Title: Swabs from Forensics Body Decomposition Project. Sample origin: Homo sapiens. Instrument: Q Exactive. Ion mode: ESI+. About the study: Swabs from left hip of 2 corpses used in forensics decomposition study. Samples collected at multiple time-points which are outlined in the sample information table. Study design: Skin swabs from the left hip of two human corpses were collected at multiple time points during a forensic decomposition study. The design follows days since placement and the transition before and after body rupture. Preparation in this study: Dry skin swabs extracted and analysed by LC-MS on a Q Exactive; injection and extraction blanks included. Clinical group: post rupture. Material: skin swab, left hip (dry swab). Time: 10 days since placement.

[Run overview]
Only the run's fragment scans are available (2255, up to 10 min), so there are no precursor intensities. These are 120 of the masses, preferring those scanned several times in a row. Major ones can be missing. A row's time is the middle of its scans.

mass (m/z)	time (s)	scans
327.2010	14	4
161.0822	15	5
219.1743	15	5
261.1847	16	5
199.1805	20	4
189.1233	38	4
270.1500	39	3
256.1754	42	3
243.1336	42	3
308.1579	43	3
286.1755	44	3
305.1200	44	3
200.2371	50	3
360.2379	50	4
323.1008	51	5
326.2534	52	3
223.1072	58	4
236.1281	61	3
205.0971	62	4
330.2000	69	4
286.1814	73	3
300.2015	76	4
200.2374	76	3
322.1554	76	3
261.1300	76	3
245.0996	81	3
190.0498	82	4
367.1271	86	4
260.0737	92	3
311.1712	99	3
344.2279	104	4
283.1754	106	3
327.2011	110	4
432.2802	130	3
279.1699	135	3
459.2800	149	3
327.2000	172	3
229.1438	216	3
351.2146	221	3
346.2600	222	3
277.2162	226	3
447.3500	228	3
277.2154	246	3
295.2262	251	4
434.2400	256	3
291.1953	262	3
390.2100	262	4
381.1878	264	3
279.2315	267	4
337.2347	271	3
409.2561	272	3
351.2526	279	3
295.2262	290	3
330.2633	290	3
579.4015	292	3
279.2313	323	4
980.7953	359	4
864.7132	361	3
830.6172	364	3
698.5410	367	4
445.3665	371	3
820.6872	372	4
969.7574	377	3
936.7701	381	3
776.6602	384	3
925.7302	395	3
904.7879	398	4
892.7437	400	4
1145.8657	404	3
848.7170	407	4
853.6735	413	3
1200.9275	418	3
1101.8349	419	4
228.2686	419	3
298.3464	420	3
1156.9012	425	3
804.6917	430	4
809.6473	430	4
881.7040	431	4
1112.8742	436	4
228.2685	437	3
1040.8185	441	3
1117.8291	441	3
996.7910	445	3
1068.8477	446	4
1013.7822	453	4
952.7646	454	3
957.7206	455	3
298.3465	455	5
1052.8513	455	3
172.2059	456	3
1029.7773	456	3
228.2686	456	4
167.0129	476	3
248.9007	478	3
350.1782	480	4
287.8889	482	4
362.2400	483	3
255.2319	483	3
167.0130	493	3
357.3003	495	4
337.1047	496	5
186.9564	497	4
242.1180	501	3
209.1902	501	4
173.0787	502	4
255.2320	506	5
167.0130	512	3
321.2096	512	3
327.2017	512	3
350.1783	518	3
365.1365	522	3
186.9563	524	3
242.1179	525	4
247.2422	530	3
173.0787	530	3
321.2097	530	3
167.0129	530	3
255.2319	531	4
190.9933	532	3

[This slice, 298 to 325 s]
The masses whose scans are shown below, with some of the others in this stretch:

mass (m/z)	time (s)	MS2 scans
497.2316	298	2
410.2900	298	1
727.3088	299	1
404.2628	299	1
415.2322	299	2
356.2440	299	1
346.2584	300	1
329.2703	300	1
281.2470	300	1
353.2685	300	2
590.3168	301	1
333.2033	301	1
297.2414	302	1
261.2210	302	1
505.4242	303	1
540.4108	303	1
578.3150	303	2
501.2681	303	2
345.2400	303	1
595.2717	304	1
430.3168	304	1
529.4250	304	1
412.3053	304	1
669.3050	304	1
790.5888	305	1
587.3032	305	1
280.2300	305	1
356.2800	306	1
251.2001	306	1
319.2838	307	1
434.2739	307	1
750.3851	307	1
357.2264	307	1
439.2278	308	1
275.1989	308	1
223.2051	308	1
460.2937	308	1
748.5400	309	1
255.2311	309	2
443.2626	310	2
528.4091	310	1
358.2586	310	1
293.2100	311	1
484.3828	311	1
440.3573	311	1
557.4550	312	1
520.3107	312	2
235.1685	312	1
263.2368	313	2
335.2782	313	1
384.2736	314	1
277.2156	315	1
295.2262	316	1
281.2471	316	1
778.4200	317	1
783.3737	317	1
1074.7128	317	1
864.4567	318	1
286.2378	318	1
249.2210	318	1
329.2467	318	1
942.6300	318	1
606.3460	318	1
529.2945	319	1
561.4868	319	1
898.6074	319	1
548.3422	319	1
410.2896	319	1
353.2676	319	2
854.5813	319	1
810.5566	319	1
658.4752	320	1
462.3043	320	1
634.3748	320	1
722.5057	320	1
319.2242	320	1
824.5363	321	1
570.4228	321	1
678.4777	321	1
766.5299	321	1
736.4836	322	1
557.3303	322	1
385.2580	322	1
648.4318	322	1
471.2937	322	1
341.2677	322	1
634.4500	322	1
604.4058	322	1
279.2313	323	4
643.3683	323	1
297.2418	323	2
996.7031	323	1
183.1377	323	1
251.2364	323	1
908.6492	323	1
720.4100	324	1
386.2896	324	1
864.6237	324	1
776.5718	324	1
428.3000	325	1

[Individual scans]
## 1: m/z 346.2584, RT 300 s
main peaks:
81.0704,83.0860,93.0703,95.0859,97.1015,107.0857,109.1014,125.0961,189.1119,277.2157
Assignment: Ion formula C18H36NO5+; adduct and structure open. (p = 0.91).
Assigned peaks: 81.0704 = C6H9+; 83.0860 = C6H11+; 93.0703 = C7H9+; 95.0859 = C7H11+; 97.1015 = C7H13+; 107.0857 = C8H11+; 109.1014 = C8H13+; 125.0961 = C8H13O+; 189.1119 = C9H17O4+

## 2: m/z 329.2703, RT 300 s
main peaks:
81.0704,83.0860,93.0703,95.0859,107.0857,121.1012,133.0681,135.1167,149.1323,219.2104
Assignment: Ion C19H37O4+, likely [M+H]+ of C19H36O4; structure open. (p = 0.91). Likely class: Glycerolipids.
Assigned peaks: 81.0704 = C6H9+; 83.0860 = C6H11+; 93.0703 = C7H9+; 95.0859 = C7H11+; 107.0857 = C8H11+; 121.1012 = C9H13+; 135.1167 = C10H15+; 149.1323 = C11H17+; 219.2104 = C16H27+

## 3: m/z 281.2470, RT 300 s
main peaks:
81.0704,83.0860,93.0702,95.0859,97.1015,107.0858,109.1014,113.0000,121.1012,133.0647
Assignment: Ion formula C18H33O2+; adduct and structure open. (p = 1.00). Likely class: Fatty Acyls.
Assigned peaks: 81.0704 = C6H9+; 83.0860 = C6H11+; 93.0702 = C7H9+; 95.0859 = C7H11+; 97.1015 = C7H13+; 107.0858 = C8H11+; 109.1014 = C8H13+; 121.1012 = C9H13+

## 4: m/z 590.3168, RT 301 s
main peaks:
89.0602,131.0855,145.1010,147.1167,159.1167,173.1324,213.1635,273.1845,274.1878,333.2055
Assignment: Ion C28H48NO12+, likely [M+NH4]+ of C28H44O12; structure open. (p = 0.97).
Assigned peaks: 89.0602 = C4H9O2+; 131.0855 = C10H11+; 145.1010 = C11H13+; 147.1167 = C11H15+; 159.1167 = C12H15+; 173.1324 = C13H17+; 213.1635 = C16H21+; 273.1845 = C18H25O2+; 333.2055 = C20H29O4+

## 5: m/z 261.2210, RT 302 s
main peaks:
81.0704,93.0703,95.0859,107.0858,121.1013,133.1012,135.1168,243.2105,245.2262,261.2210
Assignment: Ion formula C18H29O+; adduct and structure open. (p = 1.00).
Assigned peaks: 81.0704 = C6H9+; 93.0703 = C7H9+; 95.0859 = C7H11+; 107.0858 = C8H11+; 121.1013 = C9H13+; 135.1168 = C10H15+; 243.2105 = C18H27+; 261.2210 = C18H29O+ (precursor)

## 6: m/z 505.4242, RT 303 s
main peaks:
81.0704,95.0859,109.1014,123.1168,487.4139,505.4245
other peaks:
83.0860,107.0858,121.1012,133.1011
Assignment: Ion formula C32H57O4+; adduct and structure open. (p = 0.99).
Assigned peaks: 81.0704 = C6H9+; 83.0860 = C6H11+; 95.0859 = C7H11+; 107.0858 = C8H11+; 109.1014 = C8H13+; 121.1012 = C9H13+; 123.1168 = C9H15+; 487.4139 = C32H55O3+; 505.4245 = C32H57O4+ (precursor)

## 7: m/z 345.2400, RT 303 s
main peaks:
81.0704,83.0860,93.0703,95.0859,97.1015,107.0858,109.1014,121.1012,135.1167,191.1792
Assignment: Formula candidates: C22H33O3+, score 0.80; C20H34NaO3+, score 0.10. Assuming C22H33O3+: fragments: 191.1792 C14H23+, 135.1167 C10H15+, 121.1012 C9H13+, 109.1014 C8H13+, 107.0858 C8H11+, 97.1015 C7H13+, 95.0859 C7H11+, 93.0703 C7H9+, 83.0860 C6H11+, 81.0704 C6H9+. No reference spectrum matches.

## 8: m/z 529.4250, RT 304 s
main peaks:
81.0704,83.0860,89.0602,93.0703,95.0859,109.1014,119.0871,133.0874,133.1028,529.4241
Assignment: Ion formula C34H57O4+; adduct and structure open. (p = 0.92).
Assigned peaks: 81.0704 = C6H9+; 83.0860 = C6H11+; 93.0703 = C7H9+; 95.0859 = C7H11+; 109.1014 = C8H13+; 529.4241 = C34H57O4+ (precursor)

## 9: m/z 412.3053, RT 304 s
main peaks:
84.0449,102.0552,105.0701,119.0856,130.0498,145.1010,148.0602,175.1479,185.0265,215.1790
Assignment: C23H41NO5, seen as [M+H]+: FA 18:1 amide of glutamic acid.
Assigned peaks: 84.0449 = C4H6NO+; 102.0552 = C4H8NO2+; 105.0701 = C8H9+; 119.0856 = C9H11+; 130.0498 = C5H8NO3+; 145.1010 = C11H13+; 148.0602 = C5H10NO4+; 175.1479 = C13H19+; 215.1790 = C16H23+

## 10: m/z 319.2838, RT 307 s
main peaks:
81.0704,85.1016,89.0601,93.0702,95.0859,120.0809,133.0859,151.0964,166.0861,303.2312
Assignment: Fragments with one fitting formula: 120.0809 C8H10N+, 95.0859 C7H11+, 93.0702 C7H9+, 89.0601 C4H9O2+, 85.1016 C6H13+, 81.0704 C6H9+. Possible markers: 120.0809 (phenylalanine immonium), 89.0601 (polyethylene glycol unit). Formula: undetermined. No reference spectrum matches.

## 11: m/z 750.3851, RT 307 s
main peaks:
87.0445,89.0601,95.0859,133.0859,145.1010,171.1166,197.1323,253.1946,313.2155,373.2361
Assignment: Fragments with one fitting formula: 171.1166 C13H15+, 145.1010 C11H13+, 95.0859 C7H11+, 89.0601 C4H9O2+, 87.0445 C4H7O2+. Possible markers: 89.0601 (polyethylene glycol unit). Formula candidates: C42H56NO11+, score 0.20. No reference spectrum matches.

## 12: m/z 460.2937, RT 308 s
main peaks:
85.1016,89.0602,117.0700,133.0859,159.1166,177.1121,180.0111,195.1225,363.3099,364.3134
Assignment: Fragments with one fitting formula: 159.1166 C12H15+, 117.0700 C9H9+, 89.0602 C4H9O2+, 85.1016 C6H13+. Possible markers: 89.0602 (polyethylene glycol unit). Formula: undetermined. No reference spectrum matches.

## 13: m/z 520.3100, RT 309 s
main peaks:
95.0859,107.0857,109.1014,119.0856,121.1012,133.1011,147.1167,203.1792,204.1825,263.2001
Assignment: Formula candidates: C25H46NO10+, score 0.61. If right, neutral C25H42O10, [M+NH4]+. Assuming C25H46NO10+: assigned product ions: 263.2001 C17H27O2+, 203.1792 C15H23+, 147.1167 C11H15+, 121.1012 C9H13+, 119.0856 C9H11+, 109.1014 C8H13+, 107.0857 C8H11+, 95.0859 C7H11+. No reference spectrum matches. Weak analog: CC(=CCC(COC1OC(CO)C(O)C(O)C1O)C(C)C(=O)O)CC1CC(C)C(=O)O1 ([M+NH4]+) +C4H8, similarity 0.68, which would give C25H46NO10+.

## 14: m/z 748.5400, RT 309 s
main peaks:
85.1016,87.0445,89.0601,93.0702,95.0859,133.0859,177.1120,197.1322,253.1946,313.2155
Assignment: Ion C36H78NO14+, likely [M+NH4]+ of C36H74O14; structure open. (p = 0.80). Likely class: Organooxygen compounds.
Possible structures for C36H74O14 [M+NH4]+ (probability): CCCCCCCCCCOCCOCCOCCOCCOCCOCCOCCOCCOCCOCCOCCOCCOCCO (0.44); other (0.56)
Assigned peaks: 85.1016 = C6H13+; 87.0445 = C4H7O2+; 89.0601 = C4H9O2+; 93.0702 = C7H9+; 95.0859 = C7H11+; 177.1120 = C8H17O4+; 197.1322 = C15H17+; 253.1946 = C19H25+; 313.2155 = C21H29O2+

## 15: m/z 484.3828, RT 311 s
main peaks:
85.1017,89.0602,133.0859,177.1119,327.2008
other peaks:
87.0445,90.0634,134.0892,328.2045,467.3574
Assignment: [M+NH4]+ of C24H50O8; a weak lead is CCCCCCCCCCOCCOCCOCCOCCOCCOCCOCCO or something close to it. (p = 0.65). Likely class: Organooxygen compounds.
Assigned peaks: 85.1017 = C6H13+; 87.0445 = C4H7O2+; 89.0602 = C4H9O2+; 177.1119 = C8H17O4+; 327.2008 = C14H31O8+; 467.3574 = C24H51O8+

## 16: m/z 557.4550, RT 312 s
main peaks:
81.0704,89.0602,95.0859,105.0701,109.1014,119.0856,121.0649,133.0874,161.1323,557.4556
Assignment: Best ion formula, uncertain: C36H61O4+. (p = 0.70).
Assigned peaks: 81.0704 = C6H9+; 95.0859 = C7H11+; 105.0701 = C8H9+; 109.1014 = C8H13+; 119.0856 = C9H11+; 121.0649 = C8H9O+; 161.1323 = C12H17+; 557.4556 = C36H61O4+ (precursor)

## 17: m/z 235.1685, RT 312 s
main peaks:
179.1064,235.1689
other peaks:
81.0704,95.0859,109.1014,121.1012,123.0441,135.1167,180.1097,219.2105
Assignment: [M+H]+ of C15H22O2, probably 3,5-Ditert-butyl-4-hydroxybenzaldehyde, CC(C)(C)c1cc(C=O)cc(C(C)(C)C)c1O. (p = 0.88).
Possible structures for C15H22O2 [M+H]+ (probability): 3,5-Ditert-butyl-4-hydroxybenzaldehyde, CC(C)(C)c1cc(C=O)cc(C(C)(C)C)c1O (0.88); 3,5-Di-tert-butylsalicylaldehyde, CC(C)(C)c1cc(C=O)c(O)c(C(C)(C)C)c1 (0.05); other (0.07)
Assigned peaks: 81.0704 = C6H9+; 95.0859 = C7H11+; 109.1014 = C8H13+; 121.1012 = C9H13+; 123.0441 = C7H7O2+; 135.1167 = C10H15+; 179.1064 = C11H15O2+; 235.1689 = C15H23O2+ (precursor)

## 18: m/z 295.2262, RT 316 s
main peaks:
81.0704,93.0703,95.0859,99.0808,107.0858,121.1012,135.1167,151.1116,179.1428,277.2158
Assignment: Ion C18H31O3+, likely [M+H]+ of C18H30O3; structure open. (p = 0.97). Likely class: Fatty Acyls.
Assigned peaks: 81.0704 = C6H9+; 93.0703 = C7H9+; 95.0859 = C7H11+; 99.0808 = C6H11O+; 107.0858 = C8H11+; 121.1012 = C9H13+; 135.1167 = C10H15+; 151.1116 = C10H15O+; 179.1428 = C12H19O+; 277.2158 = C18H29O2+

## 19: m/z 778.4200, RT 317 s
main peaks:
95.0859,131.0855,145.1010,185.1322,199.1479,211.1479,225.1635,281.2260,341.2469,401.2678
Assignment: Fragments with one fitting formula: 145.1010 C11H13+, 131.0855 C10H11+, 95.0859 C7H11+. Formula: undetermined. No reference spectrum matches.

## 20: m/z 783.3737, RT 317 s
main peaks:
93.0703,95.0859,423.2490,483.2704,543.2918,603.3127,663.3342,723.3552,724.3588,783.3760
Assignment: Neutral losses: C2H4O2 to 723.3552, C6H12O6 to 603.3127. Fragments with one fitting formula: 95.0859 C7H11+, 93.0703 C7H9+. Formula: undetermined. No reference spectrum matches.

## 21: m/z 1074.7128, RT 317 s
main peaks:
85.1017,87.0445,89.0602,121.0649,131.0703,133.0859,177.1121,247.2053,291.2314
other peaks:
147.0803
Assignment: Fragments with one fitting formula: 89.0602 C4H9O2+, 87.0445 C4H7O2+, 85.1017 C6H13+. Possible markers: 89.0602 (polyethylene glycol unit). Formula: undetermined. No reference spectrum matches.

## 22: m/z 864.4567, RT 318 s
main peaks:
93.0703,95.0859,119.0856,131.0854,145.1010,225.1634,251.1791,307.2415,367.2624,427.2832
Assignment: Fragments with one fitting formula: 145.1010 C11H13+, 131.0854 C10H11+, 119.0856 C9H11+, 95.0859 C7H11+, 93.0703 C7H9+. Formula: undetermined. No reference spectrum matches.

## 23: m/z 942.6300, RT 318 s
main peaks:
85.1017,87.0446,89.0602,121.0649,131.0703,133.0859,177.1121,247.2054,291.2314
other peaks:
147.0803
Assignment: [M+NH4]+ of C47H88O17; a weak lead is CCCCCCCCCc1ccc(OCCOCCOCCOCCOCCOCCOCCOCCOCCOCCOCCOCCOCCOCCOCCOCCO)cc1 or something close to it. (p = 0.50).
Possible structures for C47H88O17 [M+NH4]+ (probability): CCCCCCCCCc1ccc(OCCOCCOCCOCCOCCOCCOCCOCCOCCOCCOCCOCCOCCOCCOCCOCCO)cc1 (0.22); other (0.78)
Assigned peaks: 85.1017 = C6H13+; 87.0446 = C4H7O2+; 89.0602 = C4H9O2+; 121.0649 = C8H9O+; 131.0703 = C6H11O3+; 147.0803 = C10H11O+; 177.1121 = C8H17O4+; 247.2054 = C17H27O+; 291.2314 = C19H31O2+

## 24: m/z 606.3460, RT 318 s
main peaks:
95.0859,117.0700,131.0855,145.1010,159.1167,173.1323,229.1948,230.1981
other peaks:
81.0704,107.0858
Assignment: Fragments with one fitting formula: 173.1323 C13H17+, 159.1167 C12H15+, 145.1010 C11H13+, 131.0855 C10H11+, 117.0700 C9H9+, 107.0858 C8H11+, 95.0859 C7H11+, 81.0704 C6H9+. Formula: undetermined. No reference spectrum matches.

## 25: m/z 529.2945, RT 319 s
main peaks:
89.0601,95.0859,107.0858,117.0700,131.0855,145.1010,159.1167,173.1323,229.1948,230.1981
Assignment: Fragments with one fitting formula: 173.1323 C13H17+, 159.1167 C12H15+, 145.1010 C11H13+, 131.0855 C10H11+, 117.0700 C9H9+, 107.0858 C8H11+, 95.0859 C7H11+, 89.0601 C4H9O2+. Possible markers: 89.0601 (polyethylene glycol unit). Formula candidates: C26H45N2O7S+, score 0.10. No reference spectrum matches.

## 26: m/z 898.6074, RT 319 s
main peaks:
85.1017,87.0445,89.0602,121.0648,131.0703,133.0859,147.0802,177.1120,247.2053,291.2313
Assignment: [M+NH4]+ of C45H84O16; a weak lead is CCCCCCCCCc1ccc(OCCOCCOCCOCCOCCOCCOCCOCCOCCOCCOCCOCCOCCOCCOCCO)cc1 or something close to it. (p = 0.52).
Possible structures for C45H84O16 [M+NH4]+ (probability): CCCCCCCCCc1ccc(OCCOCCOCCOCCOCCOCCOCCOCCOCCOCCOCCOCCOCCOCCOCCO)cc1 (0.39); CCC(C)CCC(CC)c1ccc(OCCOCCOCCOCCOCCOCCOCCOCCOCCOCCOCCOCCOCCOCCOCCO)cc1 (0.04); other (0.57)
Assigned peaks: 85.1017 = C6H13+; 87.0445 = C4H7O2+; 89.0602 = C4H9O2+; 121.0648 = C8H9O+; 131.0703 = C6H11O3+; 147.0802 = C10H11O+; 177.1120 = C8H17O4+; 247.2053 = C17H27O+; 291.2313 = C19H31O2+

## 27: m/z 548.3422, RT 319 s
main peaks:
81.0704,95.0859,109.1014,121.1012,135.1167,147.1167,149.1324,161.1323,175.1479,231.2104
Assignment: Best ion formula, uncertain: C27H50NO10+. (p = 0.56).
Assigned peaks: 81.0704 = C6H9+; 95.0859 = C7H11+; 109.1014 = C8H13+; 121.1012 = C9H13+; 135.1167 = C10H15+; 147.1167 = C11H15+; 149.1324 = C11H17+; 161.1323 = C12H17+; 175.1479 = C13H19+; 231.2104 = C17H27+

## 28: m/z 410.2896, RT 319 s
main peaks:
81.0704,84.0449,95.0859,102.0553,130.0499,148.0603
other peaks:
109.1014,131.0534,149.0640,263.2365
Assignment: Ion C23H40NO5+, likely [M+H]+ of C23H39NO5; structure open. (p = 0.98). Likely class: Carboxylic acids and derivatives.
Assigned peaks: 81.0704 = C6H9+; 84.0449 = C4H6NO+; 95.0859 = C7H11+; 102.0553 = C4H8NO2+; 109.1014 = C8H13+; 130.0499 = C5H8NO3+; 148.0603 = C5H10NO4+; 263.2365 = C18H31O+

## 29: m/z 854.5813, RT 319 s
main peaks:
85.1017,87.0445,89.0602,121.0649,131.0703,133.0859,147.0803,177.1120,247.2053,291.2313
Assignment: [M+NH4]+ of C43H80O15; a weak lead is CCCCCCCCCc1ccc(OCCOCCOCCOCCOCCOCCOCCOCCOCCOCCOCCOCCOCCOCCO)cc1 or something close to it. (p = 0.52). Likely class: Phenol ethers.
Possible structures for C43H80O15 [M+NH4]+ (probability): CCCCCCCCCc1ccc(OCCOCCOCCOCCOCCOCCOCCOCCOCCOCCOCCOCCOCCOCCO)cc1 (0.33); CCC(C)CCC(CC)c1ccc(OCCOCCOCCOCCOCCOCCOCCOCCOCCOCCOCCOCCOCCOCCO)cc1 (0.06); CCCCCCC(C)(C)c1ccc(OCCOCCOCCOCCOCCOCCOCCOCCOCCOCCOCCOCCOCCOCCO)cc1 (0.04); other (0.57)
Assigned peaks: 85.1017 = C6H13+; 87.0445 = C4H7O2+; 89.0602 = C4H9O2+; 121.0649 = C8H9O+; 131.0703 = C6H11O3+; 147.0803 = C10H11O+; 177.1120 = C8H17O4+; 247.2053 = C17H27O+; 291.2313 = C19H31O2+

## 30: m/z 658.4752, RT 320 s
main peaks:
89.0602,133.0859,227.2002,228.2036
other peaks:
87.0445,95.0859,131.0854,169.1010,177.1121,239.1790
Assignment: [M+NH4]+ of C32H64O12; a weak lead is CCCCCCCCCCCC(=O)OCCOCCOCCOCCOCCOCCOCCOCCOCCOCCO or something close to it. (p = 0.66). Likely class: Fatty Acyls.
Assigned peaks: 89.0602 = C4H9O2+; 227.2002 = C14H27O2+; 239.1790 = C18H23+

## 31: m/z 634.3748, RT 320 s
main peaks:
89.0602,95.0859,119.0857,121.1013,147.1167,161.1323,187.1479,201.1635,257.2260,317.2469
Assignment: Fragments with one fitting formula: 161.1323 C12H17+, 147.1167 C11H15+, 121.1013 C9H13+, 119.0857 C9H11+, 95.0859 C7H11+, 89.0602 C4H9O2+. Possible markers: 89.0602 (polyethylene glycol unit). Formula: undetermined. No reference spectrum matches.

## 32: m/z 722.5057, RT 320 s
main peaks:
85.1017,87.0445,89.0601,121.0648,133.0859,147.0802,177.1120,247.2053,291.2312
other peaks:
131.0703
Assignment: [M+NH4]+ of C37H68O12; a weak lead is CCCCCCCCCc1ccc(OCCOCCOCCOCCOCCOCCOCCOCCOCCOCCOCCO)cc1 or something close to it. (p = 0.52). Likely class: Phenol ethers.
Possible structures for C37H68O12 [M+NH4]+ (probability): CCCCCCCCCc1ccc(OCCOCCOCCOCCOCCOCCOCCOCCOCCOCCOCCO)cc1 (0.34); CCCCCCC(C)(C)c1ccc(OCCOCCOCCOCCOCCOCCOCCOCCOCCOCCOCCO)cc1 (0.09); CCC(C)CCC(CC)c1ccc(OCCOCCOCCOCCOCCOCCOCCOCCOCCOCCOCCO)cc1 (0.04); other (0.53)
Assigned peaks: 85.1017 = C6H13+; 87.0445 = C4H7O2+; 89.0601 = C4H9O2+; 121.0648 = C8H9O+; 131.0703 = C6H11O3+; 147.0802 = C10H11O+; 177.1120 = C8H17O4+; 247.2053 = C17H27O+; 291.2312 = C19H31O2+

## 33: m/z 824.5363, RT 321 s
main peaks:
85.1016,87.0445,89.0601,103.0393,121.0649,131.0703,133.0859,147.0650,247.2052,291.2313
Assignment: [M+NH4]+ of C41H74O15; best candidate, uncertain: CCCCCCCCCc1ccc(OCCOCCOCCOCCOCCOCCOCCOCCOCCOCCOCCOCCOCC(=O)O)cc1. A better scan would help confirm this. (p = 0.58).
Possible structures for C41H74O15 [M+NH4]+ (probability): CCCCCCCCCc1ccc(OCCOCCOCCOCCOCCOCCOCCOCCOCCOCCOCCOCCOCC(=O)O)cc1 (0.58); CCC(C)CCC(CC)c1ccc(OCCOCCOCCOCCOCCOCCOCCOCCOCCOCCOCCOCCOCC(=O)O)cc1 (0.05); CCCCCCCCc1ccc(OCCOCCOCCOCCOCCOCCOCCOCCOCCOCCOCCOCCOCC(=O)OC)cc1 (0.03); other (0.34)
Assigned peaks: 85.1016 = C6H13+; 87.0445 = C4H7O2+; 89.0601 = C4H9O2+; 103.0393 = C4H7O3+; 121.0649 = C8H9O+; 131.0703 = C6H11O3+; 147.0650 = C6H11O4+; 247.2052 = C17H27O+; 291.2313 = C19H31O2+

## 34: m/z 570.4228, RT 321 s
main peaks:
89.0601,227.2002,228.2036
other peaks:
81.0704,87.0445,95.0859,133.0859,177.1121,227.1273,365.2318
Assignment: Likely CCCCCCCCCCCC(=O)OCCOCCOCCOCCOCCOCCOCCOCCO or a close isomer (C28H56O10, [M+NH4]+). (p = 0.75). Likely class: Fatty Acyls.
Assigned peaks: 89.0601 = C4H9O2+; 227.2002 = C14H27O2+

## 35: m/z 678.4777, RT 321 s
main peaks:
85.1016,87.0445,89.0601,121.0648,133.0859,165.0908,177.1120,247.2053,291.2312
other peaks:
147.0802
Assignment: [M+NH4]+ of C35H64O11; a weak lead is CCCCCCCCCc1ccc(OCCOCCOCCOCCOCCOCCOCCOCCOCCOCCO)cc1 or something close to it. (p = 0.52). Likely class: Phenol ethers.
Possible structures for C35H64O11 [M+NH4]+ (probability): CCCCCCCCCc1ccc(OCCOCCOCCOCCOCCOCCOCCOCCOCCOCCO)cc1 (0.18); CCCCCCC(C)(C)c1ccc(OCCOCCOCCOCCOCCOCCOCCOCCOCCOCCO)cc1 (0.14); CC(C)CC(C)CC(C)c1ccc(OCCOCCOCCOCCOCCOCCOCCOCCOCCOCCO)cc1 (0.06); other (0.62)
Assigned peaks: 85.1016 = C6H13+; 87.0445 = C4H7O2+; 89.0601 = C4H9O2+; 121.0648 = C8H9O+; 147.0802 = C10H11O+; 165.0908 = C10H13O2+; 177.1120 = C8H17O4+; 247.2053 = C17H27O+; 291.2312 = C19H31O2+

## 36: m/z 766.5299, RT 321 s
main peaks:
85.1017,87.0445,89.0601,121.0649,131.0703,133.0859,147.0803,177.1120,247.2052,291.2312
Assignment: [M+NH4]+ of C39H72O13; a weak lead is CCCCCCCCCc1ccc(OCCOCCOCCOCCOCCOCCOCCOCCOCCOCCOCCOCCO)cc1 or something close to it. (p = 0.52).
Possible structures for C39H72O13 [M+NH4]+ (probability): CCCCCCCCCc1ccc(OCCOCCOCCOCCOCCOCCOCCOCCOCCOCCOCCOCCO)cc1 (0.33); CCCCCCC(C)(C)c1ccc(OCCOCCOCCOCCOCCOCCOCCOCCOCCOCCOCCOCCO)cc1 (0.04); other (0.63)
Assigned peaks: 85.1017 = C6H13+; 87.0445 = C4H7O2+; 89.0601 = C4H9O2+; 121.0649 = C8H9O+; 131.0703 = C6H11O3+; 147.0803 = C10H11O+; 177.1120 = C8H17O4+; 247.2052 = C17H27O+; 291.2312 = C19H31O2+

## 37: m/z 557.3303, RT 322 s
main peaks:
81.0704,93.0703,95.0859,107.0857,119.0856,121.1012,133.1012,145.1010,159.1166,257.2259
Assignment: Formula candidates: C29H49O10+, score 0.52. Assuming C29H49O10+: fragment formulas: 257.2259 C19H29+, 159.1166 C12H15+, 145.1010 C11H13+, 121.1012 C9H13+, 119.0856 C9H11+, 107.0857 C8H11+, 95.0859 C7H11+, 93.0703 C7H9+, 81.0704 C6H9+. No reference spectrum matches.

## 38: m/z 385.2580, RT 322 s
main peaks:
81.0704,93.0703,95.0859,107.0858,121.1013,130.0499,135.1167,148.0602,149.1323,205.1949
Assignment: Ion C21H37O6+, likely [M+H]+ of C21H36O6; structure open. A better scan would help confirm this. (p = 0.79).
Assigned peaks: 81.0704 = C6H9+; 93.0703 = C7H9+; 95.0859 = C7H11+; 107.0858 = C8H11+; 121.1013 = C9H13+; 135.1167 = C10H15+; 149.1323 = C11H17+; 205.1949 = C15H25+

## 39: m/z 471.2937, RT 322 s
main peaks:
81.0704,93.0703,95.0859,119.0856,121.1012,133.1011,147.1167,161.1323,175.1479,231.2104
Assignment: Ion C25H43O8+, likely [M+H]+ of C25H42O8; structure open. (p = 0.80).
Possible structures for C25H42O8 [M+H]+ (probability): methyl (E,9S,12S,13S)-9,12,13-triacetyloxyoctadec-10-enoate, CCCCCC(OC(C)=O)C(C=CC(CCCCCCCC(=O)OC)OC(C)=O)OC(C)=O (0.18); methyl 11,12,15-triacetyloxyoctadec-13-enoate, CCCC(C=CC(OC(C)=O)C(CCCCCCCCCC(=O)OC)OC(C)=O)OC(C)=O (0.09); other (0.73)
Assigned peaks: 81.0704 = C6H9+; 93.0703 = C7H9+; 95.0859 = C7H11+; 119.0856 = C9H11+; 121.1012 = C9H13+; 147.1167 = C11H15+; 161.1323 = C12H17+; 175.1479 = C13H19+; 231.2104 = C17H27+

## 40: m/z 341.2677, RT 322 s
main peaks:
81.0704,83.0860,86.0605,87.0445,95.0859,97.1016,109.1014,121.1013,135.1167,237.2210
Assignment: Ion formula C20H37O4+; adduct and structure open. (p = 0.95).
Assigned peaks: 81.0704 = C6H9+; 83.0860 = C6H11+; 87.0445 = C4H7O2+; 95.0859 = C7H11+; 97.1016 = C7H13+; 109.1014 = C8H13+; 121.1013 = C9H13+; 135.1167 = C10H15+; 237.2210 = C16H29O+

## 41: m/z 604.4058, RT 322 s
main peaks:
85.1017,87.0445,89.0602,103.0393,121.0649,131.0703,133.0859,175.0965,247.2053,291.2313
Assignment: [M+NH4]+ of C31H54O10; a weak lead is CCCCCCCCCc1ccc(OCCOCCOCCOCCOCCOCCOCCOCC(=O)O)cc1 or something close to it. (p = 0.52). Likely class: Phenol ethers.
Possible structures for C31H54O10 [M+NH4]+ (probability): CCCCCCCCCc1ccc(OCCOCCOCCOCCOCCOCCOCCOCC(=O)O)cc1 (0.39); CCC(C)CCC(CC)c1ccc(OCCOCCOCCOCCOCCOCCOCCOCC(=O)O)cc1 (0.05); CCCCCCC(C)(C)c1ccc(OCCOCCOCCOCCOCCOCCOCCOCC(=O)O)cc1 (in silico) (0.03); other (0.53)
Assigned peaks: 85.1017 = C6H13+; 87.0445 = C4H7O2+; 89.0602 = C4H9O2+; 103.0393 = C4H7O3+; 121.0649 = C8H9O+; 131.0703 = C6H11O3+; 175.0965 = C8H15O4+; 247.2053 = C17H27O+; 291.2313 = C19H31O2+

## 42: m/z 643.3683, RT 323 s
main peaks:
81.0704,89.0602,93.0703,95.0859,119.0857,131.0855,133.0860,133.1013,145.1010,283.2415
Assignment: Fragments with one fitting formula: 145.1010 C11H13+, 131.0855 C10H11+, 119.0857 C9H11+, 95.0859 C7H11+, 93.0703 C7H9+, 89.0602 C4H9O2+, 81.0704 C6H9+. Possible markers: 89.0602 (polyethylene glycol unit). Formula candidates: C33H55O12+, score 0.49. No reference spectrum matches.

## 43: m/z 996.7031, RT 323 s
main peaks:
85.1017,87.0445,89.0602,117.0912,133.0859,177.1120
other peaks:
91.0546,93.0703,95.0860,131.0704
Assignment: Ion C48H102NO19+, likely [M+NH4]+ of C48H98O19; structure open. (p = 0.78).
Assigned peaks: 85.1017 = C6H13+; 87.0445 = C4H7O2+; 89.0602 = C4H9O2+; 91.0546 = C7H7+; 93.0703 = C7H9+; 95.0860 = C7H11+; 117.0912 = C6H13O2+; 131.0704 = C6H11O3+; 177.1120 = C8H17O4+

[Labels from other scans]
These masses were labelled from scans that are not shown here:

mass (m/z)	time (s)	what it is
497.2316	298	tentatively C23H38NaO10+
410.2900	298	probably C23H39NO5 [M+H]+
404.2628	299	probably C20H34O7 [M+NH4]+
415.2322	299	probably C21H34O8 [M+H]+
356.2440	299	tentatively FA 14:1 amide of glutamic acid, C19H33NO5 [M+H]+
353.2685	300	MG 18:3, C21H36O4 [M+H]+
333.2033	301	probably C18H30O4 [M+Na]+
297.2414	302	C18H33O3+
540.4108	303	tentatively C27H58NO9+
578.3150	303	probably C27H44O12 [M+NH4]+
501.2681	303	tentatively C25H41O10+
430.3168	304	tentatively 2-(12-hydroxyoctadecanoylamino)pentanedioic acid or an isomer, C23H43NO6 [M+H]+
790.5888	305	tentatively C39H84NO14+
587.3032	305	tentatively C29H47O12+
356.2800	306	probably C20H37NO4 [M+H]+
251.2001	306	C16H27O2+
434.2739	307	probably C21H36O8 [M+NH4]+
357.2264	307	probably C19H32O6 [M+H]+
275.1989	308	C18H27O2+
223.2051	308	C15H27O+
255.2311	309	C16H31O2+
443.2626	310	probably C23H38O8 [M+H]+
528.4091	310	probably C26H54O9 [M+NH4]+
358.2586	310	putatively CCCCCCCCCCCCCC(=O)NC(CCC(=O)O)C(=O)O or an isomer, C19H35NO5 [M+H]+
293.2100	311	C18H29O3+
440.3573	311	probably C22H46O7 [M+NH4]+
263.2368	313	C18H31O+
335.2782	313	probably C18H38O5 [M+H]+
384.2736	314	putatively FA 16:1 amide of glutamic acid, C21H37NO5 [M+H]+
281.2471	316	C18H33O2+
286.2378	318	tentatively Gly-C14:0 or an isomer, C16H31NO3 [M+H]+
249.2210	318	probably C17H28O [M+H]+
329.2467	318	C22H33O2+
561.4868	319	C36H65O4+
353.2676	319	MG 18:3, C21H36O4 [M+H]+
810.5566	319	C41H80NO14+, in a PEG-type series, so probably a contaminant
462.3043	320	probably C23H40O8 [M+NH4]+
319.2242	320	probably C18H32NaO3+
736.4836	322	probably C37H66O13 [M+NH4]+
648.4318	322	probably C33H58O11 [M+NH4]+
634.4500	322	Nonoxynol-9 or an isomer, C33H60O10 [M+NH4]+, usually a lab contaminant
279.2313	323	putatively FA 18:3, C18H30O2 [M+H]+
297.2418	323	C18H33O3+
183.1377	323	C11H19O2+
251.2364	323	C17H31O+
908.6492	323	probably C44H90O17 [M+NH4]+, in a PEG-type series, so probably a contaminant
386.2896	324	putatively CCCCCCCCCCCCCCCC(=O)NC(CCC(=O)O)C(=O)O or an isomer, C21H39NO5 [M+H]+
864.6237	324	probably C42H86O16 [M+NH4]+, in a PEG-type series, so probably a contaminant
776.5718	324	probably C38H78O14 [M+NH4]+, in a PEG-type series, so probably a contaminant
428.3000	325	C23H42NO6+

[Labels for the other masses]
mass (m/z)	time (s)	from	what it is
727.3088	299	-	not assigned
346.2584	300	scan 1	C18H36NO5+
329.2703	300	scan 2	probably C19H36O4 [M+H]+
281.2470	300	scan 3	C18H33O2+
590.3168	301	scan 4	probably C28H44O12 [M+NH4]+
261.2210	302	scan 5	C18H29O+
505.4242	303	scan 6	C32H57O4+
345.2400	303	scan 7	not assigned
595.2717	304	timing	probably [M+Na]+ of the molecule that gives 590.3168 (C28H44O12)
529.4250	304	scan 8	C34H57O4+
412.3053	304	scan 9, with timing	putatively FA 18:1 amide of glutamic acid, C23H41NO5 [M+H]+, though it may just be [M+H-H2O]+ of the molecule that gives 430.3168 (C23H43NO6)
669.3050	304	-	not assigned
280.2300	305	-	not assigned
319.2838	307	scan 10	not assigned
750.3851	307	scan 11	not assigned
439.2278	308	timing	probably [M+Na]+ of the molecule that gives 434.2739 (C21H36O8)
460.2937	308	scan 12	not assigned
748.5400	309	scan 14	probably C36H74O14 [M+NH4]+
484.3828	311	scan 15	tentatively CCCCCCCCCCOCCOCCOCCOCCOCCOCCOCCO or an isomer, C24H50O8 [M+NH4]+, usually a lab contaminant
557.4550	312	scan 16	tentatively C36H61O4+
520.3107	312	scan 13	not assigned
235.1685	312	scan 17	likely 3,5-Ditert-butyl-4-hydroxybenzaldehyde, C15H22O2 [M+H]+, usually a lab contaminant
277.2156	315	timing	probably [M+H-H2O]+ of the molecule that gives 295.2262 (C18H30O3)
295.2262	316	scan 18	probably C18H30O3 [M+H]+
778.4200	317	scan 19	not assigned
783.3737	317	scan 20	not assigned
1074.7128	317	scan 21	not assigned
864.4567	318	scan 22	not assigned
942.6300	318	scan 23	tentatively CCCCCCCCCc1ccc(OCCOCCOCCOCCOCCOCCOCCOCCOCCOCCOCCOCCOCCOCCOCCOCCO)cc1 or an isomer, C47H88O17 [M+NH4]+, usually a lab contaminant
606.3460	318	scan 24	not assigned
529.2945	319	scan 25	not assigned
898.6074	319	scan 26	tentatively CCCCCCCCCc1ccc(OCCOCCOCCOCCOCCOCCOCCOCCOCCOCCOCCOCCOCCOCCOCCO)cc1 or an isomer, C45H84O16 [M+NH4]+, usually a lab contaminant
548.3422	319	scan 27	tentatively C27H50NO10+
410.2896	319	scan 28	probably C23H39NO5 [M+H]+
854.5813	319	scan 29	tentatively CCCCCCCCCc1ccc(OCCOCCOCCOCCOCCOCCOCCOCCOCCOCCOCCOCCOCCOCCO)cc1 or an isomer, C43H80O15 [M+NH4]+, usually a lab contaminant
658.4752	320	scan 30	tentatively CCCCCCCCCCCC(=O)OCCOCCOCCOCCOCCOCCOCCOCCOCCOCCO or an isomer, C32H64O12 [M+NH4]+, usually a lab contaminant
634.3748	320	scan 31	not assigned
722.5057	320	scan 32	tentatively CCCCCCCCCc1ccc(OCCOCCOCCOCCOCCOCCOCCOCCOCCOCCOCCO)cc1 or an isomer, C37H68O12 [M+NH4]+, usually a lab contaminant
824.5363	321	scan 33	tentatively CCCCCCCCCc1ccc(OCCOCCOCCOCCOCCOCCOCCOCCOCCOCCOCCOCCOCC(=O)O)cc1, C41H74O15 [M+NH4]+, usually a lab contaminant
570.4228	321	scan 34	likely CCCCCCCCCCCC(=O)OCCOCCOCCOCCOCCOCCOCCOCCO or an isomer, C28H56O10 [M+NH4]+, usually a lab contaminant
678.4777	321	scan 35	tentatively CCCCCCCCCc1ccc(OCCOCCOCCOCCOCCOCCOCCOCCOCCOCCO)cc1 or an isomer, C35H64O11 [M+NH4]+, usually a lab contaminant
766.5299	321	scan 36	tentatively CCCCCCCCCc1ccc(OCCOCCOCCOCCOCCOCCOCCOCCOCCOCCOCCOCCO)cc1 or an isomer, C39H72O13 [M+NH4]+, usually a lab contaminant
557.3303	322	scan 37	not assigned
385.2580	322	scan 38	probably C21H36O6 [M+H]+
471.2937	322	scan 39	probably C25H42O8 [M+H]+
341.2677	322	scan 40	C20H37O4+
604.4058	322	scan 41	tentatively CCCCCCCCCc1ccc(OCCOCCOCCOCCOCCOCCOCCOCC(=O)O)cc1 or an isomer, C31H54O10 [M+NH4]+, usually a lab contaminant
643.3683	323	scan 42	not assigned
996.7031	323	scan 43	probably C48H98O19 [M+NH4]+
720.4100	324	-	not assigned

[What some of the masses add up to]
- At 301 s, 2 masses probably come from one molecule, C28H44O12: 590.3168 [M+NH4]+ and 595.2717 [M+Na]+.
- At 307 s, 2 masses probably come from one molecule, C21H36O8: 434.2739 [M+NH4]+ and 439.2278 [M+Na]+.
- At 316 s, 2 masses probably come from one molecule, C18H30O3: 295.2262 [M+H]+ and 277.2156 [M+H-H2O]+.